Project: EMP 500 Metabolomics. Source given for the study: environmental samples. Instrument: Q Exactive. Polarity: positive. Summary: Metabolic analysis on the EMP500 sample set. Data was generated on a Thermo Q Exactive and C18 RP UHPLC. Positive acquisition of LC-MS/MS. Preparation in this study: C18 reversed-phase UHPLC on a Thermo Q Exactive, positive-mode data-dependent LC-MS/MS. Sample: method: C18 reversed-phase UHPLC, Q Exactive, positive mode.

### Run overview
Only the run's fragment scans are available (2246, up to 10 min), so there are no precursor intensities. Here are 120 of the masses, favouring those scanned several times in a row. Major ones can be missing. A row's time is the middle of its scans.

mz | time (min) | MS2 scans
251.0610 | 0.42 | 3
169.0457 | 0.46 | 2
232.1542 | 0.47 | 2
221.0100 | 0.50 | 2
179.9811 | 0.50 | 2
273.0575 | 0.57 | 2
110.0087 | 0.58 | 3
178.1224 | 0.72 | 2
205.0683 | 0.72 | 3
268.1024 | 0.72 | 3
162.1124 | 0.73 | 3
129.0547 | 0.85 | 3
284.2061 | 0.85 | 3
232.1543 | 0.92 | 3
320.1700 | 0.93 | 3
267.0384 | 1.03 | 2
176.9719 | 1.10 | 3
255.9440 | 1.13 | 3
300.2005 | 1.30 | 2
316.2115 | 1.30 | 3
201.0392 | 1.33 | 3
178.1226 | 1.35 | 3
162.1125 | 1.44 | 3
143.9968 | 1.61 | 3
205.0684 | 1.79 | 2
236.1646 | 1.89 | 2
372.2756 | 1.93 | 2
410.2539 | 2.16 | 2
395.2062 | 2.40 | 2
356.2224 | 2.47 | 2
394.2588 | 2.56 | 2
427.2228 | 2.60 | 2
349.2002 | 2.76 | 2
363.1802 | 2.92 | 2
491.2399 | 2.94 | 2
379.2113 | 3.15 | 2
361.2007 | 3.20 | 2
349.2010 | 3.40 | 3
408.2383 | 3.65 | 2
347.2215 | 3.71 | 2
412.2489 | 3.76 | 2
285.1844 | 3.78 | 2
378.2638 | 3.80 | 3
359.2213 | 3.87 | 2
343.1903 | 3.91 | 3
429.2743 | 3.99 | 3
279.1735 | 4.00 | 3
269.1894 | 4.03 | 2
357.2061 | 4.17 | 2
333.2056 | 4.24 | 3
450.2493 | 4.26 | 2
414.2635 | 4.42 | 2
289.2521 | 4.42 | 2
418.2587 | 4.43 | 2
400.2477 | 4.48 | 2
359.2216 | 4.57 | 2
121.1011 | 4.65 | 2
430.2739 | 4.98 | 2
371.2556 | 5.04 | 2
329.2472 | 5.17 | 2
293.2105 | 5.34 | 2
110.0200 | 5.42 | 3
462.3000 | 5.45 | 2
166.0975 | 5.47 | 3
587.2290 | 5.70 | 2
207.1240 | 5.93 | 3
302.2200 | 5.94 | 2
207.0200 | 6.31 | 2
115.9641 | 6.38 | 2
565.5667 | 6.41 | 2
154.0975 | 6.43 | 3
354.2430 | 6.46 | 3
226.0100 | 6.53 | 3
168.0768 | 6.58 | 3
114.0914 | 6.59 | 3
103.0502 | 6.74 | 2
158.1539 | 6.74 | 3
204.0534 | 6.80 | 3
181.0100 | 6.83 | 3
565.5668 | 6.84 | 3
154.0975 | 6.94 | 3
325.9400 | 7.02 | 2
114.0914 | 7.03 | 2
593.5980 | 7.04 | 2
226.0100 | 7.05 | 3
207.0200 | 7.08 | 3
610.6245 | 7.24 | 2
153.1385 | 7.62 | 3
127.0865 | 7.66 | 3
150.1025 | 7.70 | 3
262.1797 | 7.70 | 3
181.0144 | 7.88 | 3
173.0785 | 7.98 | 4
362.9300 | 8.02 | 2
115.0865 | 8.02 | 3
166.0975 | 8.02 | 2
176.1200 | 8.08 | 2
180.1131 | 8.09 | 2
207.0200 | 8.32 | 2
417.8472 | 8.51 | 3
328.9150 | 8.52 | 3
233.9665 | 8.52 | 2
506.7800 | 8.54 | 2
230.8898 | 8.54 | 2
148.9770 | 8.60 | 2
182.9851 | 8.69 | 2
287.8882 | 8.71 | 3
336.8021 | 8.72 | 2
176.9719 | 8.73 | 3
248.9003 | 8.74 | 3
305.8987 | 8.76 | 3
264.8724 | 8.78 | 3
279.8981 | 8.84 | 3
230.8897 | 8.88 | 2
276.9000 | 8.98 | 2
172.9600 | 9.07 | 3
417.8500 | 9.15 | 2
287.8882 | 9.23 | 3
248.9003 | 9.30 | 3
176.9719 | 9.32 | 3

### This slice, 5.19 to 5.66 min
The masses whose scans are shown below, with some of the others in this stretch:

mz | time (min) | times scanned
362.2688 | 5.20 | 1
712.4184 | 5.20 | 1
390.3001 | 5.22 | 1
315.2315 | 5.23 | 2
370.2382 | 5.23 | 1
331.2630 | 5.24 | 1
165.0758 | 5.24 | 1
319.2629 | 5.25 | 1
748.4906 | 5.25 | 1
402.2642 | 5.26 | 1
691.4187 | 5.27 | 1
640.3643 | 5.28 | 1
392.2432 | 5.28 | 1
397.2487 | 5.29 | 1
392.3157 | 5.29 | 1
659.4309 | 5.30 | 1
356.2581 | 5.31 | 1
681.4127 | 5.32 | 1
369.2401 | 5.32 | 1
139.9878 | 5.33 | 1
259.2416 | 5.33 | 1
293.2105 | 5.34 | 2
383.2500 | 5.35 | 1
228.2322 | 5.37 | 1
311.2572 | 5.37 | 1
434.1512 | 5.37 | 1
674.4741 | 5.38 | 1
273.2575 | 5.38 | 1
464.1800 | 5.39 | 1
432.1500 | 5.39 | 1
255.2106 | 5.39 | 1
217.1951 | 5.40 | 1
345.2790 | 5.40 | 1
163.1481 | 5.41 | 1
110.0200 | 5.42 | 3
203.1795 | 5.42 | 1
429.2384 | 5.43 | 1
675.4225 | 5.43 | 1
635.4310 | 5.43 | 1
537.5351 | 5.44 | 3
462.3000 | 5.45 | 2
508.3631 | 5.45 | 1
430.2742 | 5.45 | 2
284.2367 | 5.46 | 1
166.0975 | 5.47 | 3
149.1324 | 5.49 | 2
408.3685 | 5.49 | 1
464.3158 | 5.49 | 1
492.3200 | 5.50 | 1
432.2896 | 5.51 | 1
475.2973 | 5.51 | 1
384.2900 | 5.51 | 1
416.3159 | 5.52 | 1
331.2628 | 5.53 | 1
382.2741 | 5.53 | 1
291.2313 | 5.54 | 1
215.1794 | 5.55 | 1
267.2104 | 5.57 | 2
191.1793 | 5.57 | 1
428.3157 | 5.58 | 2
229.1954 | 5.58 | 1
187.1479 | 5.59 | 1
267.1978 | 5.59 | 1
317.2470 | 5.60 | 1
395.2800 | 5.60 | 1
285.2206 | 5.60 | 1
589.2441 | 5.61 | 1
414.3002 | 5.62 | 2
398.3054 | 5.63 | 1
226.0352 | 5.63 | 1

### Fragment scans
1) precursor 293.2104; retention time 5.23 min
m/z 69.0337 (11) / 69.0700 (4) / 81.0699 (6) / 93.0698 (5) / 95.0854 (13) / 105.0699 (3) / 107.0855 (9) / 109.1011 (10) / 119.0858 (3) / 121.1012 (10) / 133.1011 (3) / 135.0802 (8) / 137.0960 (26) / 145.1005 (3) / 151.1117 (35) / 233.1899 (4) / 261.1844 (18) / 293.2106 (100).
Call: Ion formula C18H29O3+; adduct and structure open. Confidence 1.00.
Peaks: 69.0337 C4H5O+; 69.0700 C5H9+; 81.0699 C6H9+; 93.0698 C7H9+; 95.0854 C7H11+; 105.0699 C8H9+; 107.0855 C8H11+; 109.1011 C8H13+; 119.0858 C9H11+; 121.1012 C9H13+; 133.1011 C10H13+; 135.0802 C9H11O+; 137.0960 C9H13O+; 151.1117 C10H15O+; 233.1899 C16H25O+; 261.1844 C17H25O2+; 293.2106 C18H29O3+ (precursor)

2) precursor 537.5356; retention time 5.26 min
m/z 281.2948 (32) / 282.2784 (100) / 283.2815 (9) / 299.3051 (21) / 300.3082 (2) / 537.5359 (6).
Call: [M+H]+ of C34H68N2O2; a weak lead is N-[2-(hexadecanoylamino)ethyl]hexadecanamide, CCCCCCCCCCCCCCCC(=O)NCCNC(=O)CCCCCCCCCCCCCCC or something close to it. Confidence 0.68.
Peaks: 281.2948 C18H37N2+; 282.2784 C18H36NO+; 299.3051 C18H39N2O+; 537.5359 C34H69N2O2+ (precursor)

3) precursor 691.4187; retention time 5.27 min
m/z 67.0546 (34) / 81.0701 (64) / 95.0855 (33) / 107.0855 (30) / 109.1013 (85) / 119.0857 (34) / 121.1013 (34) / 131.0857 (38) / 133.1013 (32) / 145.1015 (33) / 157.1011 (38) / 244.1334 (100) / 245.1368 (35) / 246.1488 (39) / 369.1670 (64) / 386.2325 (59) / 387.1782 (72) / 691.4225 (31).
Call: Fragments with one fitting formula: 157.1011 C12H13+, 133.1013 C10H13+, 121.1013 C9H13+, 119.0857 C9H11+, 109.1013 C8H13+, 107.0855 C8H11+, 95.0855 C7H11+, 81.0701 C6H9+, 67.0546 C5H7+. Formula: undetermined. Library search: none.

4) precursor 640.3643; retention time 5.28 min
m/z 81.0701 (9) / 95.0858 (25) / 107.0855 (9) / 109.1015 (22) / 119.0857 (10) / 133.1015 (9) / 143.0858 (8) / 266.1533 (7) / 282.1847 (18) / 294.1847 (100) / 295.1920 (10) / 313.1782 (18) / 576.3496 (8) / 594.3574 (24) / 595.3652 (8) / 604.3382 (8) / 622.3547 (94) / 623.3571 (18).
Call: Level 4: C38H46FN5O3 | [M+H]+.
Peaks: 81.0701 C6H9+; 95.0858 C7H11+; 107.0855 C8H11+; 109.1015 C8H13+; 266.1533 C18H20NO+; 282.1847 C19H24NO+; 294.1847 C20H24NO+; 313.1782 C18H23N3O2+•; 576.3496 C37H43FN5+; 594.3574 C37H46N4O3+•; 595.3652 C37H47N4O3+; 622.3547 C38H45FN5O2+

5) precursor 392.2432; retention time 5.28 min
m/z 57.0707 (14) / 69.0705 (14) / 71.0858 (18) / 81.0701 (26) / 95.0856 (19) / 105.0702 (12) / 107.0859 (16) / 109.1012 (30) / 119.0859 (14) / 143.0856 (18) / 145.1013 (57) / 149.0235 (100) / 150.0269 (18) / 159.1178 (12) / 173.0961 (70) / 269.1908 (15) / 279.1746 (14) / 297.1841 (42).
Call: Likely formula C22H30O5 ([M+NH4]+, ion C22H34NO5+). Confidence 0.95.
Peaks: 57.0707 C4H9+; 69.0705 C5H9+; 71.0858 C5H11+; 81.0701 C6H9+; 95.0856 C7H11+; 105.0702 C8H9+; 107.0859 C8H11+; 109.1012 C8H13+; 119.0859 C9H11+; 143.0856 C11H11+; 149.0235 C8H5O3+; 159.1178 C12H15+; 173.0961 C12H13O+; 269.1908 C19H25O+; 279.1746 C20H23O+; 297.1841 C20H25O2+

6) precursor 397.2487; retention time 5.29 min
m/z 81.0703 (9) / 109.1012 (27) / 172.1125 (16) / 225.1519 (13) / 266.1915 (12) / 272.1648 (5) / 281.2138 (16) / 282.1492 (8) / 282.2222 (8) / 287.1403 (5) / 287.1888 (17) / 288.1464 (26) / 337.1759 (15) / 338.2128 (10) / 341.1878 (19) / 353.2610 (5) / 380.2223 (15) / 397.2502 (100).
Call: Mass differences fit NH3 to 380.2223, C4H8 to 341.1878. Fragments with one fitting formula: 172.1125 C12H14N+, 109.1012 C8H13+, 81.0703 C6H9+. Formula: undetermined. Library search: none.

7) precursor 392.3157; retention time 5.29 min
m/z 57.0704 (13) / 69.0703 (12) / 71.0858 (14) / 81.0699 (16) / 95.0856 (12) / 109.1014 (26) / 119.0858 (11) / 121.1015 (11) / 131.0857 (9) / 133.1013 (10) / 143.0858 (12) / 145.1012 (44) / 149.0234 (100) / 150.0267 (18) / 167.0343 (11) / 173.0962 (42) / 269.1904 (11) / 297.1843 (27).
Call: Ion formula probably C24H42NO3+. Confidence 0.68.
Peaks: 57.0704 C4H9+; 69.0703 C5H9+; 71.0858 C5H11+; 81.0699 C6H9+; 95.0856 C7H11+; 109.1014 C8H13+; 119.0858 C9H11+; 121.1015 C9H13+; 133.1013 C10H13+; 143.0858 C11H11+; 149.0234 C8H5O3+; 173.0962 C12H13O+

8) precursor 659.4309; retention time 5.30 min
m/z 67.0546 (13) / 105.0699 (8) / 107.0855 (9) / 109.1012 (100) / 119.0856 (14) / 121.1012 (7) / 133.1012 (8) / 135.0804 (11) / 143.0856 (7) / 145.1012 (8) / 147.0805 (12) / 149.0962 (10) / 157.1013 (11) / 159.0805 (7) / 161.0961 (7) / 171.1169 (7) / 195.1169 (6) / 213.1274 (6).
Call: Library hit: Fucoxanthin; C42H58O6; [M+H]+; CC(=O)OC1CC(C)(C)C(=C=CC(C)=CC=CC(C)=CC=CC=C(C)C=CC=C(C)C(=O)CC23OC2(C)CC(O)CC3(C)C)C(C)(O)C1.
Peaks: 67.0546 C5H7+; 105.0699 C8H9+; 107.0855 C8H11+; 109.1012 C8H13+; 119.0856 C9H11+; 121.1012 C9H13+; 133.1012 C10H13+; 135.0804 C9H11O+; 143.0856 C11H11+; 147.0805 C10H11O+; 149.0962 C10H13O+; 157.1013 C12H13+; 159.0805 C11H11O+; 161.0961 C11H13O+; 171.1169 C13H15+; 195.1169 C15H15+; 213.1274 C15H17O+

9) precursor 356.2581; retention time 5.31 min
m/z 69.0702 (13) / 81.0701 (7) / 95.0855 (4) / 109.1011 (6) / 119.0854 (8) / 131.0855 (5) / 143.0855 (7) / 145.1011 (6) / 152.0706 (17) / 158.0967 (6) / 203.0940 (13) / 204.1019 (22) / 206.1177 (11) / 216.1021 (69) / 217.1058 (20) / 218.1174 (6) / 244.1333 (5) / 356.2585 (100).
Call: Ion formula probably C23H34NO2+. Confidence 0.68.
Peaks: 69.0702 C5H9+; 81.0701 C6H9+; 95.0855 C7H11+; 109.1011 C8H13+; 119.0854 C9H11+; 143.0855 C11H11+; 152.0706 C8H10NO2+; 158.0967 C11H12N+; 203.0940 C12H13NO2+•; 204.1019 C12H14NO2+; 206.1177 C12H16NO2+; 216.1021 C13H14NO2+; 218.1174 C13H16NO2+; 244.1333 C15H18NO2+; 356.2585 C23H34NO2+ (precursor)

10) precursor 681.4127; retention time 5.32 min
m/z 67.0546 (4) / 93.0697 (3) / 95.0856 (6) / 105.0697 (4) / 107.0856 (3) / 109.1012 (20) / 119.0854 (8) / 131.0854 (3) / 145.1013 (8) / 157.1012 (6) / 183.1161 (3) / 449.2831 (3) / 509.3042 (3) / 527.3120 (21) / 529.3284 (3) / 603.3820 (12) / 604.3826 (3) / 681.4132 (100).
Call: Appears at about the same time as scan 8, and together they fit one molecule, C42H58O6, as [M+H]+ there and [M+Na]+ here. [M+Na]+ of C42H58O6; best candidate, uncertain: Fucoxanthin, CC(=O)OC1CC(C)(C)C(=C=CC(C)=CC=CC(C)=CC=CC=C(C)C=CC=C(C)C(=O)CC23OC2(C)CC(O)CC3(C)C)C(C)(O)C1. Confidence 0.58.
Structure candidates for C42H58O6 [M+Na]+, most likely first: Fucoxanthin, CC(=O)OC1CC(C)(C)C(=C=CC(C)=CC=CC(C)=CC=CC=C(C)C=CC=C(C)C(=O)CC23OC2(C)CC(O)CC3(C)C)C(C)(O)C1, p=58%; something else, p=42%
Peaks: 67.0546 C5H7+; 93.0697 C7H9+; 95.0856 C7H11+; 105.0697 C8H9+; 107.0856 C8H11+; 109.1012 C8H13+; 119.0854 C9H11+; 157.1012 C12H13+; 183.1161 C14H15+; 527.3120 C33H44NaO4+; 529.3284 C33H46NaO4+; 681.4132 C42H58NaO6+ (precursor)

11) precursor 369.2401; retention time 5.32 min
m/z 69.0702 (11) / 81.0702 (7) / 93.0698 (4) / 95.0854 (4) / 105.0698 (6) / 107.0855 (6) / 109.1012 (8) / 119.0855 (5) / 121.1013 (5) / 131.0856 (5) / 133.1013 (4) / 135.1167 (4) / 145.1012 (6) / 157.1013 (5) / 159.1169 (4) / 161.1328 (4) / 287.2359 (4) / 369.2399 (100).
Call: Likely formula C22H34O3 ([M+Na]+, ion C22H34NaO3+). This ion alone may not settle the call. Confidence 0.74.
Peaks: 69.0702 C5H9+; 81.0702 C6H9+; 93.0698 C7H9+; 95.0854 C7H11+; 105.0698 C8H9+; 107.0855 C8H11+; 109.1012 C8H13+; 119.0855 C9H11+; 121.1013 C9H13+; 133.1013 C10H13+; 135.1167 C10H15+; 157.1013 C12H13+; 159.1169 C12H15+; 161.1328 C12H17+; 369.2399 C22H34NaO3+ (precursor)

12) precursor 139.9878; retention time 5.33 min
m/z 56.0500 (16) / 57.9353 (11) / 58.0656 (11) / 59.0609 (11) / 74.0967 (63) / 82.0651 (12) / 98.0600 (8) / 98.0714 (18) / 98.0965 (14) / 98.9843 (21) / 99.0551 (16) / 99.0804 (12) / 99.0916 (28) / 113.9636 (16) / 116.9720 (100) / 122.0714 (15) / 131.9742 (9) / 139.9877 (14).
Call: Reads as inorganic or metal-containing ion. This scan alone may not settle the call. Confidence 0.78.

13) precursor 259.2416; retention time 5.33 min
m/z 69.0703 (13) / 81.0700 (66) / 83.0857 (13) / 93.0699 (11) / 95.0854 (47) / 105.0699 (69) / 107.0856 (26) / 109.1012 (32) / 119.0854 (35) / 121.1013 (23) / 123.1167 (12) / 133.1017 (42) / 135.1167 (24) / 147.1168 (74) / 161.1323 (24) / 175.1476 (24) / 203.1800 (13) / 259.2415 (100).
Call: Ion formula C19H31+; adduct and structure open. Confidence 1.00.
Peaks: 69.0703 C5H9+; 81.0700 C6H9+; 83.0857 C6H11+; 93.0699 C7H9+; 95.0854 C7H11+; 105.0699 C8H9+; 107.0856 C8H11+; 109.1012 C8H13+; 119.0854 C9H11+; 121.1013 C9H13+; 123.1167 C9H15+; 133.1017 C10H13+; 135.1167 C10H15+; 147.1168 C11H15+; 161.1323 C12H17+; 175.1476 C13H19+; 203.1800 C15H23+; 259.2415 C19H31+ (precursor)

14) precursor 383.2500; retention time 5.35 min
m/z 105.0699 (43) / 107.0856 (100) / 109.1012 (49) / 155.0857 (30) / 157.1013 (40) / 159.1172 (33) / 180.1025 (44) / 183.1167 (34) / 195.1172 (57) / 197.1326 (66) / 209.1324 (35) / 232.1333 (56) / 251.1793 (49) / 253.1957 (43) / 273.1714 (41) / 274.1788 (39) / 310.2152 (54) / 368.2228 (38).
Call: Fragments with one fitting formula: 159.1172 C12H15+, 157.1013 C12H13+, 155.0857 C12H11+, 109.1012 C8H13+, 107.0856 C8H11+, 105.0699 C8H9+. Formula: undetermined. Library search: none.

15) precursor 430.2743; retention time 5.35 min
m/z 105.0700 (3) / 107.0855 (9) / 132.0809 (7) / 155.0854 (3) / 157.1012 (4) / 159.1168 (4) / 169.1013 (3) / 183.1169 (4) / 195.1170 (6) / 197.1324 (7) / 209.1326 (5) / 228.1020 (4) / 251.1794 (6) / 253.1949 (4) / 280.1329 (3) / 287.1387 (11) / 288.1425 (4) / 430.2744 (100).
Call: Fragments with one fitting formula: 169.1013 C13H13+, 159.1168 C12H15+, 157.1012 C12H13+, 155.0854 C12H11+, 132.0809 C9H10N+, 107.0855 C8H11+, 105.0700 C8H9+. Formula: undetermined. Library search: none.

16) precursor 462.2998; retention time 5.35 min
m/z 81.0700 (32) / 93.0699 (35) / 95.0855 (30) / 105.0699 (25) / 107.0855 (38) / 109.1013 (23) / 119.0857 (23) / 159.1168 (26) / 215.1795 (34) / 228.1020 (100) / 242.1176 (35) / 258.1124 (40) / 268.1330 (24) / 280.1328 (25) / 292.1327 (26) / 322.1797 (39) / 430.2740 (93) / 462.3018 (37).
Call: Ion formula probably C30H40NO3+. This scan alone may not settle the call. Confidence 0.76.
Peaks: 81.0700 C6H9+; 93.0699 C7H9+; 95.0855 C7H11+; 105.0699 C8H9+; 107.0855 C8H11+; 109.1013 C8H13+; 119.0857 C9H11+; 159.1168 C12H15+; 215.1795 C16H23+; 228.1020 C14H14NO2+; 242.1176 C15H16NO2+; 258.1124 C15H16NO3+; 268.1330 C17H18NO2+; 280.1328 C18H18NO2+; 292.1327 C19H18NO2+; 322.1797 C21H24NO2+; 430.2740 C29H36NO2+; 462.3018 C30H40NO3+ (precursor)

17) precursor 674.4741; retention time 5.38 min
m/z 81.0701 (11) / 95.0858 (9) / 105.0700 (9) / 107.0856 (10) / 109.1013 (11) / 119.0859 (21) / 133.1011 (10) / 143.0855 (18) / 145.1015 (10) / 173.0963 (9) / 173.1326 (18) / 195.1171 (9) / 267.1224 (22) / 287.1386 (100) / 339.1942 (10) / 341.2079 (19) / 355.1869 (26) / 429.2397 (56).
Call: Fragments with one fitting formula: 173.1326 C13H17+, 143.0855 C11H11+, 133.1011 C10H13+, 119.0859 C9H11+, 109.1013 C8H13+, 107.0856 C8H11+, 105.0700 C8H9+, 95.0858 C7H11+, 81.0701 C6H9+. Formula: undetermined. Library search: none.

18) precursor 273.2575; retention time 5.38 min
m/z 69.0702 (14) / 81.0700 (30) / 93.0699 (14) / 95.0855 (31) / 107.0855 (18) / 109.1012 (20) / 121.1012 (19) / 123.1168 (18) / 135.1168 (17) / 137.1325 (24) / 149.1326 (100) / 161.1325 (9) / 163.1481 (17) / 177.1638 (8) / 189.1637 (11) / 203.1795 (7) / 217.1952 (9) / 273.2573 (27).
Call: Ion formula C20H33+; adduct and structure open. Confidence 1.00.
Peaks: 69.0702 C5H9+; 81.0700 C6H9+; 93.0699 C7H9+; 95.0855 C7H11+; 107.0855 C8H11+; 109.1012 C8H13+; 121.1012 C9H13+; 123.1168 C9H15+; 135.1168 C10H15+; 137.1325 C10H17+; 149.1326 C11H17+; 161.1325 C12H17+; 163.1481 C12H19+; 177.1638 C13H21+; 189.1637 C14H21+; 203.1795 C15H23+; 217.1952 C16H25+; 273.2573 C20H33+ (precursor)

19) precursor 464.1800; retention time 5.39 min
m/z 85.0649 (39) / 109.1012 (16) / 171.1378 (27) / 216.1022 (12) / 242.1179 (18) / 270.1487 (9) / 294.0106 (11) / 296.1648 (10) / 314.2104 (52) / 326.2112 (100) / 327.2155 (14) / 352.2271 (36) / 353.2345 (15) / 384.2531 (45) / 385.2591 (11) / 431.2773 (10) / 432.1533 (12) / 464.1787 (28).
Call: Mass differences fit CH4O to 432.1533. Fragments with one fitting formula: 171.1378 C10H19O2+, 109.1012 C8H13+, 85.0649 C5H9O+. Formula: undetermined. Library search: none.

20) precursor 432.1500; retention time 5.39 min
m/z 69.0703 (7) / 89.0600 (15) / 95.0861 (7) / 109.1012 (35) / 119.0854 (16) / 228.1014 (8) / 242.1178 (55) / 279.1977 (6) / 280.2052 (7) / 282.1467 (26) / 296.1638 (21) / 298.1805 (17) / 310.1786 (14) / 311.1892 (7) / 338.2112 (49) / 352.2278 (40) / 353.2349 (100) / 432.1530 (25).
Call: Fragments with one fitting formula: 119.0854 C9H11+, 109.1012 C8H13+, 95.0861 C7H11+, 89.0600 C4H9O2+, 69.0703 C5H9+. Possible markers: 89.0600 (polyethylene glycol unit). Formula: undetermined. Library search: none.

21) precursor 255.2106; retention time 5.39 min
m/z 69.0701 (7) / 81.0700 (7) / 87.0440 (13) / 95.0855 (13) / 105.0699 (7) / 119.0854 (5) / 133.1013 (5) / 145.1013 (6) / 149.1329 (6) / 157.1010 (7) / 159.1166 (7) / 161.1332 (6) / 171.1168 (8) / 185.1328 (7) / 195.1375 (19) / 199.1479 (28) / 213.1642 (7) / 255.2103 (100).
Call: Ion formula probably C19H27+. Confidence 0.84.
Peaks: 69.0701 C5H9+; 81.0700 C6H9+; 95.0855 C7H11+; 105.0699 C8H9+; 119.0854 C9H11+; 133.1013 C10H13+; 149.1329 C11H17+; 157.1010 C12H13+; 159.1166 C12H15+; 161.1332 C12H17+; 171.1168 C13H15+; 185.1328 C14H17+; 199.1479 C15H19+; 213.1642 C16H21+; 255.2103 C19H27+ (precursor)

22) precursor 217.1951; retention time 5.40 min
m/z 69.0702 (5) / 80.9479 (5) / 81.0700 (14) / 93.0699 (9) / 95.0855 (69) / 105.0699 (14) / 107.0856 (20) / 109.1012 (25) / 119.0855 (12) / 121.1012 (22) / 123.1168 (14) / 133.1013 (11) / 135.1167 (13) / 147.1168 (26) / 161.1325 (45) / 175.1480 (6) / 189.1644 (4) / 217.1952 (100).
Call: Ion formula C16H25+; adduct and structure open. Confidence 1.00.
Peaks: 69.0702 C5H9+; 81.0700 C6H9+; 93.0699 C7H9+; 95.0855 C7H11+; 105.0699 C8H9+; 107.0856 C8H11+; 109.1012 C8H13+; 119.0855 C9H11+; 121.1012 C9H13+; 123.1168 C9H15+; 133.1013 C10H13+; 135.1167 C10H15+; 147.1168 C11H15+; 161.1325 C12H17+; 175.1480 C13H19+; 189.1644 C14H21+; 217.1952 C16H25+ (precursor)

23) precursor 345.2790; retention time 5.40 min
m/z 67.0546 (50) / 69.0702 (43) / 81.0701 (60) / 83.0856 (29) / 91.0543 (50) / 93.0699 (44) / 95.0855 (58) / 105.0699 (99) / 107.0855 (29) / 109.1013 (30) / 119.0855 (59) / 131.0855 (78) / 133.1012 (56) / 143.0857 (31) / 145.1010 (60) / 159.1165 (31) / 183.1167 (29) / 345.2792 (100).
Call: Probably FA 22:4;O methyl ester, C23H38O3, as [M+H-H2O]+. Confidence 0.76.
Peaks: 67.0546 C5H7+; 69.0702 C5H9+; 81.0701 C6H9+; 83.0856 C6H11+; 91.0543 C7H7+; 93.0699 C7H9+; 95.0855 C7H11+; 105.0699 C8H9+; 107.0855 C8H11+; 109.1013 C8H13+; 119.0855 C9H11+; 133.1012 C10H13+; 143.0857 C11H11+; 159.1165 C12H15+; 183.1167 C14H15+; 345.2792 C23H37O2+ (precursor)

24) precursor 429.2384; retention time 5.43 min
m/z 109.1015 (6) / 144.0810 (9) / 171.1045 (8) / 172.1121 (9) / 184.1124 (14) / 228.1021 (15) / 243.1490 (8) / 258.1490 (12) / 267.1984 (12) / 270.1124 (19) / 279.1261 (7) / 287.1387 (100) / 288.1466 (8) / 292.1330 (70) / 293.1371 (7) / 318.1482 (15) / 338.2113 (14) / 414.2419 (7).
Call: Ion formula probably C24H33N2O5+. Confidence 0.59.
Peaks: 109.1015 C8H13+; 144.0810 C10H10N+; 172.1121 C12H14N+; 184.1124 C13H14N+; 228.1021 C14H14NO2+; 243.1490 C15H19N2O+; 258.1490 C16H20NO2+; 267.1984 C19H25N+•; 270.1124 C16H16NO3+; 287.1387 C16H19N2O3+; 318.1482 C21H20NO2+; 338.2113 C22H28NO2+

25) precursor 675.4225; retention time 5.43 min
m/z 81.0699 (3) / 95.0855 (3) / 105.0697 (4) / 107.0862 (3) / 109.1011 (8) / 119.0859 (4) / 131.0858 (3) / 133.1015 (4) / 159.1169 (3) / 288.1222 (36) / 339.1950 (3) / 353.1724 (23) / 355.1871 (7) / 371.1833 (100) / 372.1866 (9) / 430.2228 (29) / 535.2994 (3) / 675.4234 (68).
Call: Ion formula probably C37H64KO8+. This ion alone may not settle the call. Confidence 0.52.
Peaks: 109.1011 C8H13+; 353.1724 C17H30KO5+; 355.1871 C17H32KO5+; 371.1833 C17H32KO6+; 675.4234 C37H64KO8+ (precursor)

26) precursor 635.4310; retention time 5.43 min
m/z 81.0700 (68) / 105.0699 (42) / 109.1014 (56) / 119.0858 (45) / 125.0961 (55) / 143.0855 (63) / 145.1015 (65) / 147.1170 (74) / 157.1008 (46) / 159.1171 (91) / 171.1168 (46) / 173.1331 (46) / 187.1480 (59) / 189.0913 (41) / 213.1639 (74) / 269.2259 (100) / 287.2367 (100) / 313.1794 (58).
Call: Fragments with one fitting formula: 173.1331 C13H17+, 171.1168 C13H15+, 159.1171 C12H15+, 157.1008 C12H13+, 147.1170 C11H15+, 143.0855 C11H11+, 125.0961 C8H13O+, 119.0858 C9H11+, 109.1014 C8H13+, 105.0699 C8H9+, 81.0700 C6H9+. Formula candidates: C40H59O6+ 0.31. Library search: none.

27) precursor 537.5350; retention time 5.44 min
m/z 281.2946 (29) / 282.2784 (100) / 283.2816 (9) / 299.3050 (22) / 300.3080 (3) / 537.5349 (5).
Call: [M+H]+ of C34H68N2O2; a weak lead is N-[2-(hexadecanoylamino)ethyl]hexadecanamide, CCCCCCCCCCCCCCCC(=O)NCCNC(=O)CCCCCCCCCCCCCCC or something close to it. Confidence 0.68.
Peaks: 281.2946 C18H37N2+; 282.2784 C18H36NO+; 299.3050 C18H39N2O+; 537.5349 C34H69N2O2+ (precursor)

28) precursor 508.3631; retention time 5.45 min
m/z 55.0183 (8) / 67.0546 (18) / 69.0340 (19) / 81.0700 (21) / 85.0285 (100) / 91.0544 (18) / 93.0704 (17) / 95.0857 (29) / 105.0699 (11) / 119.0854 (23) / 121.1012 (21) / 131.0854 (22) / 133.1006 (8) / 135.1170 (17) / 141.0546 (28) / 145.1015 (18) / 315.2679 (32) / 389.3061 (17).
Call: Ion formula C29H50NO6+; adduct and structure open. Confidence 0.94.
Peaks: 55.0183 C3H3O+; 67.0546 C5H7+; 69.0340 C4H5O+; 81.0700 C6H9+; 85.0285 C4H5O2+; 91.0544 C7H7+; 93.0704 C7H9+; 95.0857 C7H11+; 105.0699 C8H9+; 119.0854 C9H11+; 121.1012 C9H13+; 133.1006 C10H13+; 135.1170 C10H15+; 141.0546 C7H9O3+; 315.2679 C22H35O+; 389.3061 C25H41O3+

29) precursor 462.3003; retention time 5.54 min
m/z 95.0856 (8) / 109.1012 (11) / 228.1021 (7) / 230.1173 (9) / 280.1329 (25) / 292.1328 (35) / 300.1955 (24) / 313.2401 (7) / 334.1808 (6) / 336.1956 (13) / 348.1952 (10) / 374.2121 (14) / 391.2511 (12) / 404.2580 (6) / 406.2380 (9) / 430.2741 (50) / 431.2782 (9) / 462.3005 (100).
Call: Ion formula probably C30H40NO3+. Confidence 0.84.
Peaks: 95.0856 C7H11+; 109.1012 C8H13+; 228.1021 C14H14NO2+; 230.1173 C14H16NO2+; 280.1329 C18H18NO2+; 292.1328 C19H18NO2+; 300.1955 C19H26NO2+; 313.2401 C21H31NO+•; 334.1808 C22H24NO2+; 336.1956 C22H26NO2+; 348.1952 C23H26NO2+; 374.2121 C25H28NO2+; 391.2511 C26H33NO2+•; 404.2580 C27H34NO2+; 406.2380 C26H32NO3+; 430.2741 C29H36NO2+; 462.3005 C30H40NO3+ (precursor)

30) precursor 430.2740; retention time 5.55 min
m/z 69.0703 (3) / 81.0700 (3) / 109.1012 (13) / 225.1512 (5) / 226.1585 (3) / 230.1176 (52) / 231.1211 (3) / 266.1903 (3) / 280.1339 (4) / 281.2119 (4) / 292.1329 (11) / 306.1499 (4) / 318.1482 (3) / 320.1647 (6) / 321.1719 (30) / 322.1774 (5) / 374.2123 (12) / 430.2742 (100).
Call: Mass differences fit C4H8 to 374.2123. Formula candidates: C29H36NO2+ 0.79. If C29H36NO2+: fragments: 374.2123 C25H28NO2+, 320.1647 C21H22NO2+, 318.1482 C21H20NO2+, 306.1499 C20H20NO2+, 292.1329 C19H18NO2+, 280.1339 C18H18NO2+, 266.1903 C19H24N+, 230.1176 C14H16NO2+, 226.1585 C16H20N+, 109.1012 C8H13+, 81.0700 C6H9+, 69.0703 C5H9+. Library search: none.

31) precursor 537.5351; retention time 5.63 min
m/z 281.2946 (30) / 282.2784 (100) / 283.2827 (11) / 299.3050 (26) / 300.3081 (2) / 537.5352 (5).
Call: [M+H]+ of C34H68N2O2; a weak lead is N-[2-(hexadecanoylamino)ethyl]hexadecanamide, CCCCCCCCCCCCCCCC(=O)NCCNC(=O)CCCCCCCCCCCCCCC or something close to it. Confidence 0.68.
Peaks: 281.2946 C18H37N2+; 282.2784 C18H36NO+; 299.3050 C18H39N2O+; 537.5352 C34H69N2O2+ (precursor)

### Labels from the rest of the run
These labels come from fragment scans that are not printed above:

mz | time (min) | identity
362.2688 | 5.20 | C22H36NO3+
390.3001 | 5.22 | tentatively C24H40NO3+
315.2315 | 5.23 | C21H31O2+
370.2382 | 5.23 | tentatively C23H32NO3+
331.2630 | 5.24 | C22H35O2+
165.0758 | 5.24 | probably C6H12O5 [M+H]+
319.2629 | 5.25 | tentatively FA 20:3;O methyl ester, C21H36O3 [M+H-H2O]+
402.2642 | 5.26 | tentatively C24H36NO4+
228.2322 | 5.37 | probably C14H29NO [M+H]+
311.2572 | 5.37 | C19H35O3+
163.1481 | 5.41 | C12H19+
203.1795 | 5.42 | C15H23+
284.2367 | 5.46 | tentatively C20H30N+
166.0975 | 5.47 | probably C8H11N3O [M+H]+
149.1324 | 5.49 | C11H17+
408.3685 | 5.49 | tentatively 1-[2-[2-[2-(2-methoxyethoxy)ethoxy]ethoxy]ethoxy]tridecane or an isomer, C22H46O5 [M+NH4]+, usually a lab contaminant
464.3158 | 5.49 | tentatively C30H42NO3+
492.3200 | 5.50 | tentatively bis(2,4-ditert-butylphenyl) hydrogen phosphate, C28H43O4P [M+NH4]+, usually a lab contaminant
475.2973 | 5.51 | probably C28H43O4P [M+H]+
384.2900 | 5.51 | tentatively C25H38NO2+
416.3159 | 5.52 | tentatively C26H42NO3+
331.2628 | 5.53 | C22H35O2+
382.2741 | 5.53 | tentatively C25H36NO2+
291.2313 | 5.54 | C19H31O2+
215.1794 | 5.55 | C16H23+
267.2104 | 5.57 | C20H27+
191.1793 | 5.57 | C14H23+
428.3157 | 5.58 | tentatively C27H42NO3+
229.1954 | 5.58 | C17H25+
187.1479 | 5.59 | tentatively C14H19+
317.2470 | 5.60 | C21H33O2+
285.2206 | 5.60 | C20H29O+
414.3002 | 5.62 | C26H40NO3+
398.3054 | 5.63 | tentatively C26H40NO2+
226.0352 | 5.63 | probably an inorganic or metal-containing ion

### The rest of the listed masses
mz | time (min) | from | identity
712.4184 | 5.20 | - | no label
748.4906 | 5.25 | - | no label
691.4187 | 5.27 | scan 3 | no label
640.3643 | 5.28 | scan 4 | probably C38H46FN5O3 [M+H]+
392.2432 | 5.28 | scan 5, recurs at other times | probably C22H30O5 [M+NH4]+ (perhaps background, or a peak's tail)
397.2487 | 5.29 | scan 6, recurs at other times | no label (perhaps background, or a peak's tail)
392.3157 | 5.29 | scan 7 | tentatively C24H42NO3+
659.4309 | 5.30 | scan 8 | putatively Fucoxanthin, C42H58O6 [M+H]+
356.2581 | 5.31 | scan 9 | tentatively C23H34NO2+
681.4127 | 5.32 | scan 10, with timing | probably [M+Na]+ of the molecule that gives 659.4309 (putatively Fucoxanthin)
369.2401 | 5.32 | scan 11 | probably C22H34O3 [M+Na]+
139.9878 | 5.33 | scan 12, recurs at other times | probably an inorganic or metal-containing ion (perhaps background, or a peak's tail)
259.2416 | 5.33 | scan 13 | C19H31+
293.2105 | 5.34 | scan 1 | C18H29O3+
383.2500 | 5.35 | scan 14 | no label
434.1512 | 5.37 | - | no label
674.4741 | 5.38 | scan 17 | no label
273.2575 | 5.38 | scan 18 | C20H33+
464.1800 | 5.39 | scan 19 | no label
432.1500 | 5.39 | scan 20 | no label
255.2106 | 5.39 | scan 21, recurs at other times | tentatively C19H27+ (perhaps background, or a peak's tail)
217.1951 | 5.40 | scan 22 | C16H25+
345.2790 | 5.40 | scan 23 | likely FA 22:4;O methyl ester, C23H38O3 [M+H-H2O]+
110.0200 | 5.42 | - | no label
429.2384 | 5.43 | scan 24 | tentatively C24H33N2O5+
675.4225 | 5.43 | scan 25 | tentatively C37H64KO8+
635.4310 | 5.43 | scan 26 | no label
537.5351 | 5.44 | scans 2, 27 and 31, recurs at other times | tentatively N-[2-(hexadecanoylamino)ethyl]hexadecanamide or an isomer, C34H68N2O2 [M+H]+, usually a lab contaminant (perhaps background, or a peak's tail)
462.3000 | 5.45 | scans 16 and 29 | tentatively C30H40NO3+
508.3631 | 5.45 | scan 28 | C29H50NO6+
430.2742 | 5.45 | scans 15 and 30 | no label
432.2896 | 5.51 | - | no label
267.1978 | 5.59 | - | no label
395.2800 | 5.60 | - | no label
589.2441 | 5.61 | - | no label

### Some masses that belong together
- At 5.30 min, 2 masses probably come from one molecule, putatively Fucoxanthin (C42H58O6): 659.4309 [M+H]+ and 681.4127 [M+Na]+.